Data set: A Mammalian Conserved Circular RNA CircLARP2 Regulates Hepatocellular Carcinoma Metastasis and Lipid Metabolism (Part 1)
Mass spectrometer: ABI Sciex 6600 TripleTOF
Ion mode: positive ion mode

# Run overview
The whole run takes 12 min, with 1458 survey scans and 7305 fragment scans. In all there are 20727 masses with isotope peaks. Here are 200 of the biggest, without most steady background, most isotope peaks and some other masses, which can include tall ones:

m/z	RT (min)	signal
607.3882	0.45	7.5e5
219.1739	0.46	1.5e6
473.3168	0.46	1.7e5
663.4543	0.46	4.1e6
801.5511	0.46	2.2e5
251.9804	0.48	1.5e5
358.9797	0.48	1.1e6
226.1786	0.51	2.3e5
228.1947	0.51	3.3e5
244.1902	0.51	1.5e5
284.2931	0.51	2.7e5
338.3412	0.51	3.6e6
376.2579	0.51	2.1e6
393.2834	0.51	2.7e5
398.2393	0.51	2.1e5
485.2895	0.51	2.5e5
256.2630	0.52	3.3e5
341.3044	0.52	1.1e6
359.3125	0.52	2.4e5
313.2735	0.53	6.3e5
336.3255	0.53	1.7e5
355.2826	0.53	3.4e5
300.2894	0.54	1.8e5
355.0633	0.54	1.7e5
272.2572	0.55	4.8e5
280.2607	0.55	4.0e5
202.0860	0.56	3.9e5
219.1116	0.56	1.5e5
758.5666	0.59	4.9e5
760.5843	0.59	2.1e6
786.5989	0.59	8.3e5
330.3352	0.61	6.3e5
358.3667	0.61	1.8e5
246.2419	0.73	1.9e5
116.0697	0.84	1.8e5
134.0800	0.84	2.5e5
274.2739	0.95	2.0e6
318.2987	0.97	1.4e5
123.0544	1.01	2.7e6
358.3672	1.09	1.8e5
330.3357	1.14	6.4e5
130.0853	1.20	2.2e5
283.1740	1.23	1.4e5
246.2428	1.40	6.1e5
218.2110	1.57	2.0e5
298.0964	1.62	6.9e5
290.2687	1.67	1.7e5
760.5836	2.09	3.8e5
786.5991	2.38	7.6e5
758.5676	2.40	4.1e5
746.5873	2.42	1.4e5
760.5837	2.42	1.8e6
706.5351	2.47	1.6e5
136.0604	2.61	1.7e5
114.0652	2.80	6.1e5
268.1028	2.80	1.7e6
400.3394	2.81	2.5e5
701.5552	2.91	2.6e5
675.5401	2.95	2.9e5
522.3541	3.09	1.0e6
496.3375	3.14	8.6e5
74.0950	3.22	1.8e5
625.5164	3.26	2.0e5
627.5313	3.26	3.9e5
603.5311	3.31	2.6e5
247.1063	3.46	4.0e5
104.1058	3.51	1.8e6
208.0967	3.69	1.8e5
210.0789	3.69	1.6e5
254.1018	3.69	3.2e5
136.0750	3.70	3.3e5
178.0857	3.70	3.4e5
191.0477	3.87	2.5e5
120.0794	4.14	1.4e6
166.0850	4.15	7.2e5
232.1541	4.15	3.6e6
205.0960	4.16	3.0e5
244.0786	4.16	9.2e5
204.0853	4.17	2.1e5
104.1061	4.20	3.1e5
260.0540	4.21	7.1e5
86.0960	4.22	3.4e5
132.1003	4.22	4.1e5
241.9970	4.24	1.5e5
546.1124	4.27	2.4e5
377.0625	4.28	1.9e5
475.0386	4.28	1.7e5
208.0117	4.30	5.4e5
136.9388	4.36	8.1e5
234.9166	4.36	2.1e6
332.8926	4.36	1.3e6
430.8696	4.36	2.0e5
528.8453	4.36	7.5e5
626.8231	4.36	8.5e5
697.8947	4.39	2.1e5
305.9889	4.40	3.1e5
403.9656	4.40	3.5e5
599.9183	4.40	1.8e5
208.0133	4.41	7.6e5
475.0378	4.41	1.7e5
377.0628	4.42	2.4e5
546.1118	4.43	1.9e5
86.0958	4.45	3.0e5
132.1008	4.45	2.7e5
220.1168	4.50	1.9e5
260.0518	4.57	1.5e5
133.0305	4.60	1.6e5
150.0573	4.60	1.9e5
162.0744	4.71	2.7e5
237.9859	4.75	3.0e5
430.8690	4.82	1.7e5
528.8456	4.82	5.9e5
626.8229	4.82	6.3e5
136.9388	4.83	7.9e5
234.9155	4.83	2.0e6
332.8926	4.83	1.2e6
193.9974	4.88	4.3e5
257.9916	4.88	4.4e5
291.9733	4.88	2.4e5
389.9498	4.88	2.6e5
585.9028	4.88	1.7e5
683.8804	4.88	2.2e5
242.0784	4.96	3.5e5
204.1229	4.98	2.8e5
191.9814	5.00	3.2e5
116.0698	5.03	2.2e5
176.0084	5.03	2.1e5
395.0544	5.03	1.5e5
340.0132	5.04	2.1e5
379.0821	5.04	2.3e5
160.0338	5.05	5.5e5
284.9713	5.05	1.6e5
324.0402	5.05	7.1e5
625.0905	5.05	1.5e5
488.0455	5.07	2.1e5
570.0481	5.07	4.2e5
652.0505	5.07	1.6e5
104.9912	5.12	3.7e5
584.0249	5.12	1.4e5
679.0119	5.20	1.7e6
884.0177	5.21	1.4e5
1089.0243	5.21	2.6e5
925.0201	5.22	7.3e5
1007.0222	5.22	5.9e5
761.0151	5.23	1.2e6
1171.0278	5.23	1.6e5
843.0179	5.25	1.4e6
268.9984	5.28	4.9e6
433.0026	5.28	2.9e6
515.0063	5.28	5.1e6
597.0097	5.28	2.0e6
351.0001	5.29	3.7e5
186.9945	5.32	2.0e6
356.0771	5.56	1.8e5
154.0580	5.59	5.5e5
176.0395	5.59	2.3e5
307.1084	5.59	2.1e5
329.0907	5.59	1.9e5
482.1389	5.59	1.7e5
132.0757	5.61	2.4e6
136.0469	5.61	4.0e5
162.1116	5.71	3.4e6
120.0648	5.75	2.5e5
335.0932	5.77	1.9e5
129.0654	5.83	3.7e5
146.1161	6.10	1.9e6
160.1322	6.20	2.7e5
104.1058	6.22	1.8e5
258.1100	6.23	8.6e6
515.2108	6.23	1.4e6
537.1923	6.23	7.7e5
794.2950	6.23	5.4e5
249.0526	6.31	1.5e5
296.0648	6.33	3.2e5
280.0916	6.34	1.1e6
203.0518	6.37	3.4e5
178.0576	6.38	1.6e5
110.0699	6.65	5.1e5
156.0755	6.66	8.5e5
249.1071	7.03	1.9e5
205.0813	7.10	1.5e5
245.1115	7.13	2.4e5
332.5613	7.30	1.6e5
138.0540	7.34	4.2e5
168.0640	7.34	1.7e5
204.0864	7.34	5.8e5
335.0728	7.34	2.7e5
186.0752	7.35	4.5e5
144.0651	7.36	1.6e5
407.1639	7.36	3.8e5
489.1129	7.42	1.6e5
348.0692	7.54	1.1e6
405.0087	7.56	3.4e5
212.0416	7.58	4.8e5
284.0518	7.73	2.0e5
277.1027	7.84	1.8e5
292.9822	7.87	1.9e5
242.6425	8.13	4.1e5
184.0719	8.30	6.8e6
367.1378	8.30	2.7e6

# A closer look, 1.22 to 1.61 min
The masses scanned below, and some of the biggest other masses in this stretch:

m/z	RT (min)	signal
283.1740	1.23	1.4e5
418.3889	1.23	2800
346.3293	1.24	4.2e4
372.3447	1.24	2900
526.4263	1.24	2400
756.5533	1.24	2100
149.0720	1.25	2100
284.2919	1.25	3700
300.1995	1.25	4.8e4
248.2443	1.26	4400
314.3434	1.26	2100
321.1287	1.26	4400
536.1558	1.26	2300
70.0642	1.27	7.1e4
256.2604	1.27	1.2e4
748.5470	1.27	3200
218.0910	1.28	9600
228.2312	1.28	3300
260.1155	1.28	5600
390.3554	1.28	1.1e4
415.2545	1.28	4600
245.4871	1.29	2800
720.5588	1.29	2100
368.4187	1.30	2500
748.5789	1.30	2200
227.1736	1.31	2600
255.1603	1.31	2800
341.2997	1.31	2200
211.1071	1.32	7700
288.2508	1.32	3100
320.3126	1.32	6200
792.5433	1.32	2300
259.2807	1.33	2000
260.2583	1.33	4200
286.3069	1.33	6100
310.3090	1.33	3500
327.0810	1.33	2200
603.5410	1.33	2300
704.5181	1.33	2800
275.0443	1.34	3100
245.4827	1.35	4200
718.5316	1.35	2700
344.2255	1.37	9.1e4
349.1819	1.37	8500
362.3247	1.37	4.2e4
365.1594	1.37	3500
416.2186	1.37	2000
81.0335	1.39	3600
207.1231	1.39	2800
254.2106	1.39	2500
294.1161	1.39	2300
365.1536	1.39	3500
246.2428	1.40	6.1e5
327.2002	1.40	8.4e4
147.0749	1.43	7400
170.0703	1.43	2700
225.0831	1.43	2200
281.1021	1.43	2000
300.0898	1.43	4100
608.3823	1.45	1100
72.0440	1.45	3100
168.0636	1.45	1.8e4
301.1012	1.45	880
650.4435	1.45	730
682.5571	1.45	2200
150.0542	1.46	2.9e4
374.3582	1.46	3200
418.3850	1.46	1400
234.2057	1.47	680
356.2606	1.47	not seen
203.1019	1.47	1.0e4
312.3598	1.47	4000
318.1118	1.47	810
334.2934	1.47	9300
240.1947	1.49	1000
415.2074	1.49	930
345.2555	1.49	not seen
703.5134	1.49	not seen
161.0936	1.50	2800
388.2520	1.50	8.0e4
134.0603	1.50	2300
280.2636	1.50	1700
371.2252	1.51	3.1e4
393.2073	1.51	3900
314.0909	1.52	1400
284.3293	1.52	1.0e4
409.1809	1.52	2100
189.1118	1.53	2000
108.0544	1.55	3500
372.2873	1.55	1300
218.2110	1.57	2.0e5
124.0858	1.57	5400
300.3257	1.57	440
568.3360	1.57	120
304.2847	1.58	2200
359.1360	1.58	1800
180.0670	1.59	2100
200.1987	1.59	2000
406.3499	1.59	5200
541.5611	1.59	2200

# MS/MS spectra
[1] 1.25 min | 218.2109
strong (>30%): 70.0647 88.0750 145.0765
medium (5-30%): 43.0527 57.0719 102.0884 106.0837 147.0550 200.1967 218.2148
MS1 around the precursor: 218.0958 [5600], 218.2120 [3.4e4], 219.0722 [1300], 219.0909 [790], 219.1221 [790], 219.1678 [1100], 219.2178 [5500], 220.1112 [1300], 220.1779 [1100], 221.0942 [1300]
Best ion formula, uncertain: C12H28NO2+. A better scan would help confirm this. Some main peaks are unassigned, so the spectrum may be mixed.

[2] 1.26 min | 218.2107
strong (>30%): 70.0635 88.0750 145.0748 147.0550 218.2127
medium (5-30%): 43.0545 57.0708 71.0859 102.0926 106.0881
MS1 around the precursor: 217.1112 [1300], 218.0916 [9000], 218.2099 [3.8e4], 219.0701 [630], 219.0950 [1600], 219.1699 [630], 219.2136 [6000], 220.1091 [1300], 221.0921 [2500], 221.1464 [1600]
C12H28NO2+; most likely C12H27NO2 as [M+H]+. No structure assigned.

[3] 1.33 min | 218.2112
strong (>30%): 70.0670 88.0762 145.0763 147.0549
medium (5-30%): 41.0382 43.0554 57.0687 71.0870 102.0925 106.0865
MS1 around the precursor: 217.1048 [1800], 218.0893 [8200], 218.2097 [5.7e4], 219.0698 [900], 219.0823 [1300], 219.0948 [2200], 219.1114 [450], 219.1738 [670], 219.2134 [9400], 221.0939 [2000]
C12H28NO2+; most likely C12H27NO2 as [M+H]+. No structure assigned.

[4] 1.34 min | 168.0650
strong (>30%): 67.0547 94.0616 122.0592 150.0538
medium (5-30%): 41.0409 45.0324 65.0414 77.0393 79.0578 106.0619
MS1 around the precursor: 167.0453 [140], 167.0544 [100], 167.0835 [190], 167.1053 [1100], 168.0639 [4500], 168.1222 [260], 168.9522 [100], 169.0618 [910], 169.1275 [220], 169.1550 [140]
C8H10NO3+; most likely C8H9NO3 as [M+H]+. No structure assigned. A better scan would help confirm this.
Peak formulas, by exact mass: 45.0324 C2H5O+; 67.0547 C5H7+; 77.0393 C6H5+; 122.0592 C7H8NO+; 150.0538 C8H8NO2+
Candidates for C8H9NO3 [M+H]+, with the chance of each: Pyridoxal, Cc1ncc(CO)c(C=O)c1O 0.13; other 0.87

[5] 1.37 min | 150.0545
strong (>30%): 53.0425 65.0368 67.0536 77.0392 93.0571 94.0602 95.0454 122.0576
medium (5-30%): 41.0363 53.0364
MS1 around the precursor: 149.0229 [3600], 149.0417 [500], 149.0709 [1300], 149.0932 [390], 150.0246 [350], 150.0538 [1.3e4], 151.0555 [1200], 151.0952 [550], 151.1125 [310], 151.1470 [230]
The ion is C8H8NO2+. Some main peaks are unassigned, so the spectrum may be mixed.

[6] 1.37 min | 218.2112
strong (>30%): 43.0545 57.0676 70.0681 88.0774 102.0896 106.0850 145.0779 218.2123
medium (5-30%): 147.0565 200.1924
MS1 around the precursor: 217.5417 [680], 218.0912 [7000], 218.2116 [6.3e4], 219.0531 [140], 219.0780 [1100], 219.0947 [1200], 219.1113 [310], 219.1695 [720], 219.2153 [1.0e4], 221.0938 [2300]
Best ion formula, uncertain: C12H28NO2+. A better scan would help confirm this. Some main peaks are unassigned, so the spectrum may be mixed.

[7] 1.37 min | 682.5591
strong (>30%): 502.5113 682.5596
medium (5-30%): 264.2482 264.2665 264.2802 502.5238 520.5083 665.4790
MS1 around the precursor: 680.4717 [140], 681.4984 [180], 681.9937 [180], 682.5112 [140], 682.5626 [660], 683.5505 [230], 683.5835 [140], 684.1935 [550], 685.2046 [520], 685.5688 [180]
Tentatively the lipid HexCer 34:1;O2 (C40H77NO8, [M+H-H2O]+).
Peak formulas, by exact mass: 264.2665 C18H34N+; 520.5083 C34H66NO2+; 682.5596 C40H76NO7+ precursor

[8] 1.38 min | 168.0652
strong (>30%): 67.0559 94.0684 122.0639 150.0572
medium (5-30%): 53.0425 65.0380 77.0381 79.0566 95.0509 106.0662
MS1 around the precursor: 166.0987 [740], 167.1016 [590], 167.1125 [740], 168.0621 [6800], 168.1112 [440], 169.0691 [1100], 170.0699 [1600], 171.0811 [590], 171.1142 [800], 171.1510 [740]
The ion is C8H10NO3+. A better scan would help confirm this. Some main peaks are unassigned, so the spectrum may be mixed.

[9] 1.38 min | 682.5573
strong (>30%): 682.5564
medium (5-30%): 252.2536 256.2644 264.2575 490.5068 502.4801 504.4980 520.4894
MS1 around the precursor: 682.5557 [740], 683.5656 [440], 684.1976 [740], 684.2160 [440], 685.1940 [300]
The ion is C40H76NO7+. A better scan would help confirm this.
Peak formulas, by exact mass: 256.2644 C16H34NO+; 502.4801 C30H64NO4+; 520.4894 C37H62N+; 682.5564 C40H76NO7+ precursor

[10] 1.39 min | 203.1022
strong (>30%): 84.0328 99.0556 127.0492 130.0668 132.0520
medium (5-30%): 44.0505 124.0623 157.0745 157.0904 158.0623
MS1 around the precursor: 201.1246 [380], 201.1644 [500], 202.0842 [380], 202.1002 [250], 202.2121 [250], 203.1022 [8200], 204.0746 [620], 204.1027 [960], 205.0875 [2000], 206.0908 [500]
Low-mass fragments fit 99.0556 C4H7N2O+, 44.0505 C2H6N+. No formula scored well. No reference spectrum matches.

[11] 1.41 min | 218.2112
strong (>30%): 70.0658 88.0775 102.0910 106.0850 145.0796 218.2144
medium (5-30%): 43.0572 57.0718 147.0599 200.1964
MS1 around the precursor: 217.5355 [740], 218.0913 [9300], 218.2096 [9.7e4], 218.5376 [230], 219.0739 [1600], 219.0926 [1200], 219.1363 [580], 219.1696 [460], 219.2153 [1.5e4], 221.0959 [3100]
Low-mass fragments fit 106.0850 C4H12NO2+. No formula scored well. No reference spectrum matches.

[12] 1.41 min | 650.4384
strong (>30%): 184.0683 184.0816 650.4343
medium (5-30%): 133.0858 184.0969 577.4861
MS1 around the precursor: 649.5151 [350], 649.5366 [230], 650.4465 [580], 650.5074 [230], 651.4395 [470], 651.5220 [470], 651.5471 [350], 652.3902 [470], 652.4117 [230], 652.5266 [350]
Best ion formula, uncertain: C33H65NO9P+.

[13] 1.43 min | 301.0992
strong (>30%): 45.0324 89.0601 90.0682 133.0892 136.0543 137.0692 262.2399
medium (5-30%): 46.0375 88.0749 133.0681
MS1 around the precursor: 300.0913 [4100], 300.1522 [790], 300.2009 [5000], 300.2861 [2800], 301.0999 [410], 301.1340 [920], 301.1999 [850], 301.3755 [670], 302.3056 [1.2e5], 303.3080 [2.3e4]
Low-mass fragments fit 89.0601 C4H9O2+, 88.0749 C4H10NO+, 45.0324 C2H5O+. Often a marker: 89.0601 (polyethylene glycol unit); isomers are possible. No formula scored well. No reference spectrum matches. The spectrum may be mixed.

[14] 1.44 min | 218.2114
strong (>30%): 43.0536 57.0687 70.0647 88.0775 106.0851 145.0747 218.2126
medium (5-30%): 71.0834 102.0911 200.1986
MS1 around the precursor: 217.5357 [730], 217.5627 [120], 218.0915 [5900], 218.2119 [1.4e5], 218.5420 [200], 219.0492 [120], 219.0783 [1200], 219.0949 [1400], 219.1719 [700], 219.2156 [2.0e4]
The ion is C12H28NO2+.
Peak formulas, by exact mass: 43.0536 C3H7+; 57.0687 C4H9+; 70.0647 C4H8N+; 102.0911 C5H12NO+; 106.0851 C4H12NO2+; 218.2126 C12H28NO2+ precursor

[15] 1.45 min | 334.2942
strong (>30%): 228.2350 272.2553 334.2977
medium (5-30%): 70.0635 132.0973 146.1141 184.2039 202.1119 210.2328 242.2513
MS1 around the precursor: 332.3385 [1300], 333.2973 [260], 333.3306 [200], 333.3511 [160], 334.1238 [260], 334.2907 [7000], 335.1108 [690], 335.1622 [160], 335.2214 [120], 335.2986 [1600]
The ion is C18H40NO4+. A better scan would help confirm this. Some main peaks are unassigned, so the spectrum may be mixed.

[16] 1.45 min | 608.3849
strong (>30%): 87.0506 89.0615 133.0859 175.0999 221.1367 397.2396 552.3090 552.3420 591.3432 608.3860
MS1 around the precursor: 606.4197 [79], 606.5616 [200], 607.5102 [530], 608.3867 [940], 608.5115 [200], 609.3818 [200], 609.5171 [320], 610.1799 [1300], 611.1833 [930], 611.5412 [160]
Best ion formula, uncertain: C26H58NO14+.

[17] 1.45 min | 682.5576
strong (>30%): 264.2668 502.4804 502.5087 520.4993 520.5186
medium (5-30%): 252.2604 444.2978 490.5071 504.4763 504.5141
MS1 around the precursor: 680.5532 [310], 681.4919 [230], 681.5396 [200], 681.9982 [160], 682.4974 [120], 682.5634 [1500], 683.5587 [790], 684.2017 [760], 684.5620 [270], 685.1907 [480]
The ion is C40H76NO7+. A better scan would help confirm this.
Peak formulas, by exact mass: 264.2668 C18H34N+; 444.2978 C23H42NO7+; 502.4804 C30H64NO4+; 504.4763 C33H62NO2+

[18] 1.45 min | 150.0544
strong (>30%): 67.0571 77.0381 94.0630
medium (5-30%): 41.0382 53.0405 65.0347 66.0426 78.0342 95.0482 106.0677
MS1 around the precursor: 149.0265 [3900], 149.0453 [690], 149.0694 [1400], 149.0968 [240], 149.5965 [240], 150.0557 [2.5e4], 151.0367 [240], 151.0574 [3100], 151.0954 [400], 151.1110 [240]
The ion is C8H8NO2+. A better scan would help confirm this. Some main peaks are unassigned, so the spectrum may be mixed.

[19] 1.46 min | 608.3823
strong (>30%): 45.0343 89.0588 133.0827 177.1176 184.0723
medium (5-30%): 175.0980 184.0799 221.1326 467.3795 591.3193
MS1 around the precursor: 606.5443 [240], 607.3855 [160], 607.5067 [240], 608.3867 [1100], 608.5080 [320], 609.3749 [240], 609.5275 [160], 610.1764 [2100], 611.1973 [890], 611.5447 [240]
Low-mass fragments fit 89.0588 C4H9O2+, 45.0343 C2H5O+. Often a marker: 89.0588 (polyethylene glycol unit); isomers are possible. No formula scored well. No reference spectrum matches.

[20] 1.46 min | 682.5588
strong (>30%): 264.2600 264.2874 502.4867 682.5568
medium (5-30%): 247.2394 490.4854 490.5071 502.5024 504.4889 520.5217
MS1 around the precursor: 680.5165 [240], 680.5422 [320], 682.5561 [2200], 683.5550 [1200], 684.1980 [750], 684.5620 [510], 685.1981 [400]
The ion is C40H76NO7+. A better scan would help confirm this.

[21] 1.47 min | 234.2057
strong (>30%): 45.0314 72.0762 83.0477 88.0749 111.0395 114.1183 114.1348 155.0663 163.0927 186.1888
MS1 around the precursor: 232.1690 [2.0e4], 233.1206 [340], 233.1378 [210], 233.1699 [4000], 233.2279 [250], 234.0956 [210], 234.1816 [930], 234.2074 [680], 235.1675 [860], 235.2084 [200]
Best ion formula, uncertain: C12H28NO3+. The call may need more than this one scan. Some main peaks are unassigned, so the spectrum may be mixed. The spectrum may be mixed.

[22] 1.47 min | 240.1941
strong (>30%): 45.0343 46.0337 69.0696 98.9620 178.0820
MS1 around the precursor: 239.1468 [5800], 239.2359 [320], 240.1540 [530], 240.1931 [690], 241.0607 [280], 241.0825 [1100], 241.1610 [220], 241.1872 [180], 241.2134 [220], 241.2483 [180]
This mass peaks at the same time as that of scan 2, and together they fit one molecule, C12H27NO2, as [M+H]+ there and [M+Na]+ here. So this ion is probably C12H27NNaO2+.
Peak formulas, by exact mass: 45.0343 C2H5O+; 69.0696 C5H9+

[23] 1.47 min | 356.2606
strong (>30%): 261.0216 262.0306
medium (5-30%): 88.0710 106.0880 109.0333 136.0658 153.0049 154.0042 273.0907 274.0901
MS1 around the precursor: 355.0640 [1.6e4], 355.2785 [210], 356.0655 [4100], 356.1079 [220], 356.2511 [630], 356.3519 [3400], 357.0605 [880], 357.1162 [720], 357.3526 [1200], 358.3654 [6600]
No formula scored well. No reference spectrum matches.

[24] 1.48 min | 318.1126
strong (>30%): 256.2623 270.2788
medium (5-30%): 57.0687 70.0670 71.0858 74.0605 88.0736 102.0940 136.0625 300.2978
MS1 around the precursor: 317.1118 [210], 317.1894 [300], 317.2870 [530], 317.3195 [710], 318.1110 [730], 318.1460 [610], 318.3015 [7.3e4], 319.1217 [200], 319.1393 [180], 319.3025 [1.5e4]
Low-mass fragments fit 74.0605 C3H8NO+, 71.0858 C5H11+, 57.0687 C4H9+. No formula scored well. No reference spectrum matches. The spectrum may be mixed.

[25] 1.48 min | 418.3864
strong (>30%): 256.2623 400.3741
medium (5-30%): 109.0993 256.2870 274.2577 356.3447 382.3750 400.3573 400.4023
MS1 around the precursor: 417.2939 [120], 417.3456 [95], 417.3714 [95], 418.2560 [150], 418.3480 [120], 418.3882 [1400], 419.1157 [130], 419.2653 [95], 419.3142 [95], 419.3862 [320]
Precursor loses H2O to 400.3741. Candidate ion formulas, none certain: C24H52NO4+ 0.89. If right, neutral C24H51NO4, [M+H]+. Under C24H52NO4+: peaks explained: 400.3741 C24H50NO3+, 256.2623 C16H34NO+. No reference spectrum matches.

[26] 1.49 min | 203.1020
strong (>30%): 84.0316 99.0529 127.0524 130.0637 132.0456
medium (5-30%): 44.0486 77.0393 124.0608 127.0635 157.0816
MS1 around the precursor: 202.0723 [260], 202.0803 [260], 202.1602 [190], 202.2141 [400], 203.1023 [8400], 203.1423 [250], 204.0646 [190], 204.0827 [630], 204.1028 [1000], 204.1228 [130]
Best ion formula, uncertain: C8H15N2O4+. The call may need more than this one scan.

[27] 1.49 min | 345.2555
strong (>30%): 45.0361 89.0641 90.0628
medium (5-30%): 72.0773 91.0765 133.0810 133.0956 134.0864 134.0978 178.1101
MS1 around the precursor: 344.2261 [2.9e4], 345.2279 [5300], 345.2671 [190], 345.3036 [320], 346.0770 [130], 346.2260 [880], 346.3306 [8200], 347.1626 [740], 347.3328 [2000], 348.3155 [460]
Low-mass fragments fit 133.0956 C5H13N2O2+, 91.0765 C4H11O2+. No formula scored well. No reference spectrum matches.

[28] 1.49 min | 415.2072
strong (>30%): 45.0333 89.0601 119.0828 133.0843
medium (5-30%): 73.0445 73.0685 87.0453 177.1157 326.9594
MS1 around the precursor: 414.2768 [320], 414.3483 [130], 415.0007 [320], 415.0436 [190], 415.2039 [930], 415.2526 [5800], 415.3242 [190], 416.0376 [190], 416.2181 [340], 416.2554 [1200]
Low-mass fragments fit 89.0601 C4H9O2+, 87.0453 C4H7O2+, 45.0333 C2H5O+. Often a marker: 89.0601 (polyethylene glycol unit); isomers are possible. No formula scored well. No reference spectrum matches. The spectrum may be mixed.

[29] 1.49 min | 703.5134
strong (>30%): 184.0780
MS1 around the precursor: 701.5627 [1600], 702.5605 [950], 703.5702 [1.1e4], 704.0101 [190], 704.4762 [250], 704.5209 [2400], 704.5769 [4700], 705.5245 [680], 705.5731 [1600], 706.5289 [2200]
Best ion formula, uncertain: C38H73NO8P+. What was isolated is the M+1 isotope of that ion.

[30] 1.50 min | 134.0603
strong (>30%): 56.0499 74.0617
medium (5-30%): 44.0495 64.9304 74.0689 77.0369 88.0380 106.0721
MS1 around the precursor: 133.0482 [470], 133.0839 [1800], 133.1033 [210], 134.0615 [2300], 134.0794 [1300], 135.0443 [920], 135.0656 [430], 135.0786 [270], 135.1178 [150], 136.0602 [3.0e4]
The ion is C8H8NO+. A better scan would help confirm this. Some main peaks are unassigned, so the spectrum may be mixed.

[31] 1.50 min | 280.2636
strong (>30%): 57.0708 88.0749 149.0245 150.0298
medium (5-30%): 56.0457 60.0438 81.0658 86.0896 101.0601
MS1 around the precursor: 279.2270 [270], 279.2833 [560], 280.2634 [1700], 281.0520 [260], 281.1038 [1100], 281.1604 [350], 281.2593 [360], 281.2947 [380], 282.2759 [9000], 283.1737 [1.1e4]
Best ion formula, uncertain: C18H34NO+. The call may need more than this one scan.

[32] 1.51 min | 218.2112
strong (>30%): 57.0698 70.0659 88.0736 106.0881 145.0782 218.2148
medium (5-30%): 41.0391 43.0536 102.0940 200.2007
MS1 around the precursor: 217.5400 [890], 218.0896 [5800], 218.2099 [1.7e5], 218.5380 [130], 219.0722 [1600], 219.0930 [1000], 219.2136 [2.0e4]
Precursor loses H2O to 200.2007. Low-mass fragments fit 57.0698 C4H9+, 43.0536 C3H7+. No formula scored well. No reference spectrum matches.

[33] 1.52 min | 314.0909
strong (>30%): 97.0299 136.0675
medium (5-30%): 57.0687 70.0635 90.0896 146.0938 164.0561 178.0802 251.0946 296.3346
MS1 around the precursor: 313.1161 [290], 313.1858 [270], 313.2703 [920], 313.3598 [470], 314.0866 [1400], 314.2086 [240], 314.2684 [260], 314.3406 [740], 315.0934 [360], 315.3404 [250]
Tentatively 5'-Deoxy-5'-(methylsulfinyl)adenosine, C[S+]([O-])CC1OC(n2cnc3c(N)ncnc32)C(O)C1O (C11H15N5O4S, [M+H]+). A better scan would help confirm this.
Peak formulas, by exact mass: 57.0687 C4H9+; 70.0635 C4H8N+; 164.0561 C6H6N5O+
Candidates for C11H15N5O4S [M+H]+, with the chance of each: 5'-Deoxy-5'-(methylsulfinyl)adenosine, C[S+]([O-])CC1OC(n2cnc3c(N)ncnc32)C(O)C1O 0.65; other 0.35

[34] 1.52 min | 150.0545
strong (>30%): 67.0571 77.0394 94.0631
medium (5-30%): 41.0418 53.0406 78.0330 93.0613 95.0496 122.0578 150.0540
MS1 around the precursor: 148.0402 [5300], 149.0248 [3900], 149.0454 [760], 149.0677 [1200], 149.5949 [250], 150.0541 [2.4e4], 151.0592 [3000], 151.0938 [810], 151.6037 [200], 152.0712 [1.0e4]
The ion is C8H8NO2+. A better scan would help confirm this. Some main peaks are unassigned, so the spectrum may be mixed.

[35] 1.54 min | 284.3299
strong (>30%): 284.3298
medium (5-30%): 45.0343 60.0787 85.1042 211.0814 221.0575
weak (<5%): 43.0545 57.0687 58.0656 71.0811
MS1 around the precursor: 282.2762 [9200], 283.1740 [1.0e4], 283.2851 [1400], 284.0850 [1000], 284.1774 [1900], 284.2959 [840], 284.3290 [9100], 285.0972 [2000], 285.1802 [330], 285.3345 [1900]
Best ion formula, uncertain: C19H42N+. The call may need more than this one scan.

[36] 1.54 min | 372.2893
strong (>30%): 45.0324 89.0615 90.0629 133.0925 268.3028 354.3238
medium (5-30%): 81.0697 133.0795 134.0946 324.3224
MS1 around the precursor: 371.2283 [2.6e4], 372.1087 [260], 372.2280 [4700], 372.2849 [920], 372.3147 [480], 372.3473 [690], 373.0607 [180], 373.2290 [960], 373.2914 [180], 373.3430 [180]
Low-mass fragments fit 81.0697 C6H9+, 45.0324 C2H5O+. No formula scored well. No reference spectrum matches.

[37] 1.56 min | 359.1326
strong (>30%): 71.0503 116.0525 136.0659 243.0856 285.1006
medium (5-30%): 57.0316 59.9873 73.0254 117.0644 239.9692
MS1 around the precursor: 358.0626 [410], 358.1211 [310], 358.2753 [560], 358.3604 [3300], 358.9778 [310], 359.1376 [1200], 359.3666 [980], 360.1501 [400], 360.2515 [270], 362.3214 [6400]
Low-mass fragments fit 117.0644 C4H9N2O2+, 71.0503 C4H7O+. No formula scored well. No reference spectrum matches.

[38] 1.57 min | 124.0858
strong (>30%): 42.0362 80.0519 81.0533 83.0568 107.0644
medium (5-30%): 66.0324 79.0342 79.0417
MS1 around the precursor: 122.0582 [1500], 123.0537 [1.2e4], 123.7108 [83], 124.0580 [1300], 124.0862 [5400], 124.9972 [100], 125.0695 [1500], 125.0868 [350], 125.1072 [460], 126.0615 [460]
Best ion formula, uncertain: C6H10N3+. The call may need more than this one scan. Some main peaks are unassigned, so the spectrum may be mixed.

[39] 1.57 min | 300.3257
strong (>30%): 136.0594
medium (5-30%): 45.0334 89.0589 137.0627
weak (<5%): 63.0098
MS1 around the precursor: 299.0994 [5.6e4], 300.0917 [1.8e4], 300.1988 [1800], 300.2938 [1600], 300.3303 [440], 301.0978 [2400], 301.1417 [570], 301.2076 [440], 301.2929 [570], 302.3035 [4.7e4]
Low-mass fragments fit 89.0589 C4H9O2+, 45.0334 C2H5O+. No formula scored well. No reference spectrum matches.

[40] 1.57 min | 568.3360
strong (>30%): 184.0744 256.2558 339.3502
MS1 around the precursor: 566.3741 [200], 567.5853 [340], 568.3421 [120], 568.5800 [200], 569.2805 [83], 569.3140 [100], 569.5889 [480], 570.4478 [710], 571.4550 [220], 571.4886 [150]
Tentatively the lipid LPC 22:6 (C30H50NO7P, [M+H]+).

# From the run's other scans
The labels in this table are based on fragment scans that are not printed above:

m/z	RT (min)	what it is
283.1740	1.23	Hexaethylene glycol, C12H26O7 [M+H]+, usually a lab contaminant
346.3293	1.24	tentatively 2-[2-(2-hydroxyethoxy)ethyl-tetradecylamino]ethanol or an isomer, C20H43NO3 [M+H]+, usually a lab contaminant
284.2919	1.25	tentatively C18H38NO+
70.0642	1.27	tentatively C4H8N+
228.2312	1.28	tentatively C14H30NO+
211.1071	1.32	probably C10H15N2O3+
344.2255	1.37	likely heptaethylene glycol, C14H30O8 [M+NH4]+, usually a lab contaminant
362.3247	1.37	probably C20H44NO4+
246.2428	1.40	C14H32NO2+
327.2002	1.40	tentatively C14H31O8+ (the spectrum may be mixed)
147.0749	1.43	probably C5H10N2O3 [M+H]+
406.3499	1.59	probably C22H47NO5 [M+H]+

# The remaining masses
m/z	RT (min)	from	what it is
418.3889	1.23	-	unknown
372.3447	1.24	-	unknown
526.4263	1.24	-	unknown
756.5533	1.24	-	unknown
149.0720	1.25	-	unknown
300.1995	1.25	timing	probably [M+NH4]+ of the molecule that gives 283.1740 (Hexaethylene glycol), usually a lab contaminant
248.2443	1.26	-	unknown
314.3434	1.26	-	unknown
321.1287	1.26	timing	probably [M+K]+ of the molecule that gives 283.1740 (Hexaethylene glycol), usually a lab contaminant
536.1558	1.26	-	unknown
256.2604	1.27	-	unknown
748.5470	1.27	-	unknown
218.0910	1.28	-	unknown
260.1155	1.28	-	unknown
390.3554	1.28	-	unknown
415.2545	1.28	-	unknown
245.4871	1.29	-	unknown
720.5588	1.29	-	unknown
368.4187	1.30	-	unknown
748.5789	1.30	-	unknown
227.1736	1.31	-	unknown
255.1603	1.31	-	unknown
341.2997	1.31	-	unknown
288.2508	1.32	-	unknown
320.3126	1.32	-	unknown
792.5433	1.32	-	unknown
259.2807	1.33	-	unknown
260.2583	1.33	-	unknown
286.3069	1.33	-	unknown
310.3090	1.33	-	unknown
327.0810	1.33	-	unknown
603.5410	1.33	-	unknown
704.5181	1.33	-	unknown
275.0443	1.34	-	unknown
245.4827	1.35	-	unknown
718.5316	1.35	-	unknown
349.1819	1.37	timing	probably [M+Na]+ of the molecule that gives 344.2255 (likely heptaethylene glycol), usually a lab contaminant
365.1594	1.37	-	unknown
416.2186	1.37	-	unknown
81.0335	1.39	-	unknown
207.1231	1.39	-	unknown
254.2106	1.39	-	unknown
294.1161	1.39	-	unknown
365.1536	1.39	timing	probably [M+K]+ of the molecule that gives 344.2255 (likely heptaethylene glycol), usually a lab contaminant
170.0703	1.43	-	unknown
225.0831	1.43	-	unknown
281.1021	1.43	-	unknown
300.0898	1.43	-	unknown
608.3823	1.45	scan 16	tentatively C26H58NO14+
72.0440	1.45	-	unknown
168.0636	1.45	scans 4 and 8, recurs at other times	probably C8H9NO3 [M+H]+ (perhaps background, or a peak's tail)
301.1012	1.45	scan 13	unknown
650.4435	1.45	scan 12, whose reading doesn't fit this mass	unknown
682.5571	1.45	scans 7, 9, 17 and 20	tentatively HexCer 34:1;O2, C40H77NO8 [M+H-H2O]+
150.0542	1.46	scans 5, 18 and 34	probably C8H8NO2+ (the spectrum may be mixed)
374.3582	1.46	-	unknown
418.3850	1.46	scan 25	unknown
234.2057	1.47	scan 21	tentatively C12H28NO3+ (the spectrum may be mixed)
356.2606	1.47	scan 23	unknown
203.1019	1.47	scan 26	tentatively C8H15N2O4+
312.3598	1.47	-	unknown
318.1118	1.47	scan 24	unknown
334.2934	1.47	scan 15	probably C18H40NO4+ (the spectrum may be mixed)
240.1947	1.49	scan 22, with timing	probably [M+Na]+ of the molecule that gives 218.2110 (C12H27NO2)
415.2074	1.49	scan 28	unknown
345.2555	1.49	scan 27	unknown
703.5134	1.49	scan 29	perhaps an isotope peak of C38H73NO8P+ (not in the survey scan, so doubtful)
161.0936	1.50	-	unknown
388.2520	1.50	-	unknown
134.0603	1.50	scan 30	probably C8H8NO+ (the spectrum may be mixed)
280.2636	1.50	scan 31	tentatively C18H34NO+
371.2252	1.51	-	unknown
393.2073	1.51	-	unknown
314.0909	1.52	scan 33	tentatively 5'-Deoxy-5'-(methylsulfinyl)adenosine, C11H15N5O4S [M+H]+
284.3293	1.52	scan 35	tentatively C19H42N+
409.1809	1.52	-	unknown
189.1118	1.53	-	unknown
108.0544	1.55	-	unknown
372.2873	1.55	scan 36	unknown
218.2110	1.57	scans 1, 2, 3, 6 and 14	probably C12H27NO2 [M+H]+
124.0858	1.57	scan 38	tentatively C6H10N3+ (the spectrum may be mixed)
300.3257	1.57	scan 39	unknown
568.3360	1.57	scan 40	tentatively LPC 22:6, C30H50NO7P [M+H]+
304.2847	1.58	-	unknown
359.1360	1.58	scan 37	unknown
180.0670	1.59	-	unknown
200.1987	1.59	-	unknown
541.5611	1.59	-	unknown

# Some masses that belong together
- At 1.23 min, 3 masses probably come from one molecule, Hexaethylene glycol (C12H26O7), usually a lab contaminant: 283.1740 [M+H]+, 300.1995 [M+NH4]+ and 321.1287 [M+K]+.
- At 1.37 min, 3 masses probably come from one molecule, likely heptaethylene glycol (C14H30O8), usually a lab contaminant: 344.2255 [M+NH4]+, 349.1819 [M+Na]+ and 365.1536 [M+K]+.
- At 1.57 min, 2 masses probably come from one molecule, C12H27NO2: 218.2110 [M+H]+ and 240.1947 [M+Na]+.